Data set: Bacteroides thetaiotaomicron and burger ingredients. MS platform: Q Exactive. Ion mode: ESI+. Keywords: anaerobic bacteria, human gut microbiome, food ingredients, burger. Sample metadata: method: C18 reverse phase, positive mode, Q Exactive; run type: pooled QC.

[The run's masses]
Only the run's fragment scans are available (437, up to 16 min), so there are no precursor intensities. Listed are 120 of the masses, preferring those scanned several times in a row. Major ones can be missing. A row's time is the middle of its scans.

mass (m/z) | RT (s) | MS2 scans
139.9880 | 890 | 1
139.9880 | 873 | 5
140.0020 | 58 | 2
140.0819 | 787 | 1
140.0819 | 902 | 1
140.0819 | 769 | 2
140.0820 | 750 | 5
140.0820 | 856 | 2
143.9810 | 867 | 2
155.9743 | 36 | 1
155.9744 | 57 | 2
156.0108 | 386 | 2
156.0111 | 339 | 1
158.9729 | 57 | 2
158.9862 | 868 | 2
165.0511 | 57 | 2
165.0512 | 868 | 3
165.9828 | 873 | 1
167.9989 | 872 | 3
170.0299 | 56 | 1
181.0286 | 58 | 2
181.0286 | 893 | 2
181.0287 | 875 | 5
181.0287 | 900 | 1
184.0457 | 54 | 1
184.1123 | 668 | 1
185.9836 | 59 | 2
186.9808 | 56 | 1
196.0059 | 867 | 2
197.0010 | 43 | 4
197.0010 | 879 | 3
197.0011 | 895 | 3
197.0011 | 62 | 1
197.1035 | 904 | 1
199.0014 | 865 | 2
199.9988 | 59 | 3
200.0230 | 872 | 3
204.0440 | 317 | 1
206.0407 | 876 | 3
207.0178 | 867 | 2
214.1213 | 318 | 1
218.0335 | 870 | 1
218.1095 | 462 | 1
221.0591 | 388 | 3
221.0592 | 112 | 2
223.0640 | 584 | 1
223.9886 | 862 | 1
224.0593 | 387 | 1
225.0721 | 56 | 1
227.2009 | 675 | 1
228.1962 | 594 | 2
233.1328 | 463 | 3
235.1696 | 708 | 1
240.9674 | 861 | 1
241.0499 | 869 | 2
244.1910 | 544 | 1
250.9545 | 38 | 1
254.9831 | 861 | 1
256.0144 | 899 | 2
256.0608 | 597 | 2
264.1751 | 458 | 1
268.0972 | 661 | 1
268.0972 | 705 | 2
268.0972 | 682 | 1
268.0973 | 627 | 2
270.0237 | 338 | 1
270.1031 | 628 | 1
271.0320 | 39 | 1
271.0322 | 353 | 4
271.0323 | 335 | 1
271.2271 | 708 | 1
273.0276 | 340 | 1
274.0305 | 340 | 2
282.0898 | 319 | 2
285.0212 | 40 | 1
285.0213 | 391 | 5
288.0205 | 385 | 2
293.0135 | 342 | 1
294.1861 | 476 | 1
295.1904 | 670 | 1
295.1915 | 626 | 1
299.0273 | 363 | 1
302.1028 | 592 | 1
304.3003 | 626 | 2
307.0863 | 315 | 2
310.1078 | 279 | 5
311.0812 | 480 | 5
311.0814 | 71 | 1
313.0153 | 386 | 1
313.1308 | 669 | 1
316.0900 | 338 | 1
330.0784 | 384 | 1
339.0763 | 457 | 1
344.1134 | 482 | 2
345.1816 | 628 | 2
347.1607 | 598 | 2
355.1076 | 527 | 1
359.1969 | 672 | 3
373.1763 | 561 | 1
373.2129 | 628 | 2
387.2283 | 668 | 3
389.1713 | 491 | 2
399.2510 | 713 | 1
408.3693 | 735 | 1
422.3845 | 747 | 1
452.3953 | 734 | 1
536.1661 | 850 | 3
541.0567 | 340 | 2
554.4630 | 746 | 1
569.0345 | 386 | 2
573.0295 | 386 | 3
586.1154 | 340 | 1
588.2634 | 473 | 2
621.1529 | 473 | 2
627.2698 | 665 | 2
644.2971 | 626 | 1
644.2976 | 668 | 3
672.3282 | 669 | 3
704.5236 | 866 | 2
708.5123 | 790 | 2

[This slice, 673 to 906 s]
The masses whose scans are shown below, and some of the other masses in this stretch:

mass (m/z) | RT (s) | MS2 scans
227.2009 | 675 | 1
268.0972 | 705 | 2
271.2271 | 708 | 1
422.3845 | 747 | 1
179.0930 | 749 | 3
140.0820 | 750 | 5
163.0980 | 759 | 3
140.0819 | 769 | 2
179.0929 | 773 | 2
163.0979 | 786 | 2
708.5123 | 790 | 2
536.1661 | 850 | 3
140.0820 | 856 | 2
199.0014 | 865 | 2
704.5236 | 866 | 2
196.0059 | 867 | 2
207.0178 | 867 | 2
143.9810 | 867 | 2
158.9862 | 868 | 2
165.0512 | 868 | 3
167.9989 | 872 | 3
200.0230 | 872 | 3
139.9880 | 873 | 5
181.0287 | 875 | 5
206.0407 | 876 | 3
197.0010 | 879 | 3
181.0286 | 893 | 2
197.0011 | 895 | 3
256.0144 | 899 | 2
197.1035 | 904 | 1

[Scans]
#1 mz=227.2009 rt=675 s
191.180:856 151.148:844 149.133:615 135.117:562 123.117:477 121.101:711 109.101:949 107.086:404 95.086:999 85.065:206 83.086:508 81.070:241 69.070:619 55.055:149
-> Ion C14H27O2+, likely [M+H]+ of C14H26O2; structure open.
Fragment ions: 191.180 = C14H23+ loss of 2 H2O; 151.148 = C11H19+ loss of C3H8O2; 149.133 = C11H17+; 123.117 = C9H15+; 121.101 = C9H13+; 109.101 = C8H13+; 107.086 = C8H11+; 95.086 = C7H11+; 85.065 = C5H9O+; 83.086 = C6H11+; 81.070 = C6H9+; 69.070 = C5H9+; 55.055 = C4H7+

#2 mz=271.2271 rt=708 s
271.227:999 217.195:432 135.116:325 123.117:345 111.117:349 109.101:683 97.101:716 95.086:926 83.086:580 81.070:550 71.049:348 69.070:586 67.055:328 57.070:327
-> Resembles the [M+H]+ spectrum of FA 18:2;O (m/z 297.2424); the precursor differs by -C2H2. That gives C16H30O3 ([M+H]+). Reads as C2H2 fewer. The link is tentative.
Fragment ions: 271.227 = C16H31O3+ (precursor); 217.195 = C16H25+ loss of 3 H2O; 135.116 = C10H15+; 123.117 = C9H15+; 111.117 = C8H15+; 109.101 = C8H13+; 97.101 = C7H13+; 95.086 = C7H11+; 83.086 = C6H11+; 81.070 = C6H9+; 71.049 = C4H7O+; 69.070 = C5H9+; 67.055 = C5H7+; 57.070 = C4H9+

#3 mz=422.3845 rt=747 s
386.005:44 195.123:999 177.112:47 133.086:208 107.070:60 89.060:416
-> Ion C23H52NO5+, likely [M+NH4]+ of C23H48O5; structure open.
Fragment ions: 195.123 = C8H19O5+; 107.070 = C4H11O3+
Candidates for C23H48O5 [M+NH4]+, with the chance of each: 2-[2-[2-(2-pentadecoxyethoxy)ethoxy]ethoxy]ethanol, CCCCCCCCCCCCCCCOCCOCCOCCOCCO: 0.48; something else: 0.52

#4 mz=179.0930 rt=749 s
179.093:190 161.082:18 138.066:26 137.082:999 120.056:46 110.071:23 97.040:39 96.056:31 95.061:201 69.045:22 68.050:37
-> Composition C8H11N4O+; not identified further.
Fragment ions: 179.093 = C8H11N4O+ (precursor); 137.082 = C6H9N4+ loss of C2H2O; 120.056 = C6H6N3+ loss of C2H5NO; 95.061 = C5H7N2+ loss of C3H4N2O

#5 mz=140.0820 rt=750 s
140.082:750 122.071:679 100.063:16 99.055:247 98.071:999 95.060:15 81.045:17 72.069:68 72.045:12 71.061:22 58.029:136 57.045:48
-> Composition C6H10N3O+; not identified further. Class: Organonitrogen compounds.
Fragment ions: 140.082 = C6H10N3O+ (precursor); 122.071 = C6H8N3+ loss of H2O; 99.055 = C4H7N2O+ loss of C2H3N; 98.071 = C4H8N3+ loss of C2H2O; 58.029 = C2H4NO+ loss of C4H6N2; 57.045 = C2H5N2+ loss of C4H5NO

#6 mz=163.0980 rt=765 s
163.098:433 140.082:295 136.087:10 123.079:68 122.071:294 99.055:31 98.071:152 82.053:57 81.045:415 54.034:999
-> Composition C8H11N4+; not identified further.
Fragment ions: 163.098 = C8H11N4+ (precursor); 122.071 = C6H8N3+ loss of C2H3N; 98.071 = C4H8N3+ loss of C4H3N; 81.045 = C4H5N2+ loss of C4H6N2; 54.034 = C3H4N+

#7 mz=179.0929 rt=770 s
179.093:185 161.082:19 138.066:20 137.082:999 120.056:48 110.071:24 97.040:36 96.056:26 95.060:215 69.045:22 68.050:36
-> Composition C8H11N4O+; not identified further.
Fragment ions: 179.093 = C8H11N4O+ (precursor); 137.082 = C6H9N4+ loss of C2H2O; 120.056 = C6H6N3+ loss of C2H5NO; 95.060 = C5H7N2+ loss of C3H4N2O

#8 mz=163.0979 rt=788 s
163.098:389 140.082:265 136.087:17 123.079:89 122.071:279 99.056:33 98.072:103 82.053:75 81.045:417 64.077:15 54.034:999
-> Composition C8H11N4+; not identified further.
Fragment ions: 163.098 = C8H11N4+ (precursor); 122.071 = C6H8N3+ loss of C2H3N; 98.072 = C4H8N3+ loss of C4H3N; 81.045 = C4H5N2+ loss of C4H6N2; 54.034 = C3H4N+

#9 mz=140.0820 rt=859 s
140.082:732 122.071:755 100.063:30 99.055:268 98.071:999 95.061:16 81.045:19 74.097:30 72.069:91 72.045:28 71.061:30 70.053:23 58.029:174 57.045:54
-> Ion C6H10N3O+, likely [M+H]+ of C6H9N3O; structure open. Class: Organonitrogen compounds.
Fragment ions: 140.082 = C6H10N3O+ (precursor); 122.071 = C6H8N3+ loss of H2O; 99.055 = C4H7N2O+ loss of C2H3N; 98.071 = C4H8N3+ loss of C2H2O; 58.029 = C2H4NO+ loss of C4H6N2; 57.045 = C2H5N2+ loss of C4H5NO
Candidates for C6H9N3O [M+H]+, with the chance of each: N-(1-methylpyrazol-4-yl)acetamide, CC(=O)Nc1cnn(C)c1: 0.07; N-(2-methyl-1H-imidazol-5-yl)acetamide, CC(=O)Nc1cnc(C)[nH]1: 0.06; something else: 0.87

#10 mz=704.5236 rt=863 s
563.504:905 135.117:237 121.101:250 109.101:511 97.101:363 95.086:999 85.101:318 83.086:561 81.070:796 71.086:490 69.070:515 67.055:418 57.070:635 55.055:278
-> phosphatidylethanolamine; PE 33:1; C38H74NO8P; [M+H]+. Only the total of carbons and double bonds is known.
Fragment ions: 563.504 = C36H67O4+; 135.117 = C10H15+; 121.101 = C9H13+; 109.101 = C8H13+; 97.101 = C7H13+; 95.086 = C7H11+; 85.101 = C6H13+; 83.086 = C6H11+; 81.070 = C6H9+; 71.086 = C5H11+; 69.070 = C5H9+; 67.055 = C5H7+; 57.070 = C4H9+; 55.055 = C4H7+

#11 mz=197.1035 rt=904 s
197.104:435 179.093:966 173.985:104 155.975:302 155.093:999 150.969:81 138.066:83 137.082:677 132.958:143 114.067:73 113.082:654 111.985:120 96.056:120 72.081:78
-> Ion C8H13N4O2+, likely [M+H]+ of C8H12N4O2; structure open.
Fragment ions: 197.104 = C8H13N4O2+ (precursor); 179.093 = C8H11N4O+ loss of H2O; 155.093 = C6H11N4O+ loss of C2H2O; 138.066 = C6H8N3O+ loss of C2H5NO; 137.082 = C6H9N4+ loss of C2H4O2; 114.067 = C4H8N3O+ loss of C4H5NO; 113.082 = C4H9N4+ loss of C4H4O2; 96.056 = C4H6N3+; 72.081 = C4H10N+

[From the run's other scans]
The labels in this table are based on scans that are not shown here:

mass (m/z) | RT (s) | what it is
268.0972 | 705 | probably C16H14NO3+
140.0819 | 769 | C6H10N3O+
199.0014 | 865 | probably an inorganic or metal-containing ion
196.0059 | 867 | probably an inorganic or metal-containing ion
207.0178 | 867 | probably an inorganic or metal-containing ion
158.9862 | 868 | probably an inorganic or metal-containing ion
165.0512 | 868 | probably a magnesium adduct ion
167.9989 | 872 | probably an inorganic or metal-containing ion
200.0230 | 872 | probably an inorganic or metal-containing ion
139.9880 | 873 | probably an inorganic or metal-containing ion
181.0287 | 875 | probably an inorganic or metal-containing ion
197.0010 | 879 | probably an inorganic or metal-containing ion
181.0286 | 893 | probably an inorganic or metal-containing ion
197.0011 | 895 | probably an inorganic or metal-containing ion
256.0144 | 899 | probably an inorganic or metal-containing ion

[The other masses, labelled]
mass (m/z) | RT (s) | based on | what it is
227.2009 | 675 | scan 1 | probably C14H26O2 [M+H]+
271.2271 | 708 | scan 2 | probably C16H30O3 [M+H]+
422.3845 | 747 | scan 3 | probably C23H48O5 [M+NH4]+
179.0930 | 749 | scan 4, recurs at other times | C8H11N4O+ (perhaps background, or a peak's tail)
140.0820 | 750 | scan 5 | C6H10N3O+
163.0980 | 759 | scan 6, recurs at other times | C8H11N4+ (perhaps background, or a peak's tail)
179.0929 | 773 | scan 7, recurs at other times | C8H11N4O+ (perhaps background, or a peak's tail)
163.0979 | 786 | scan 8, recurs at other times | C8H11N4+ (perhaps background, or a peak's tail)
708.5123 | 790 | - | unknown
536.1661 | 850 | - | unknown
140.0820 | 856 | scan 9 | probably C6H9N3O [M+H]+
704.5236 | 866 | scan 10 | PE 33:1, C38H74NO8P [M+H]+
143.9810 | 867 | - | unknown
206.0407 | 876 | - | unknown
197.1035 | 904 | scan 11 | probably C8H12N4O2 [M+H]+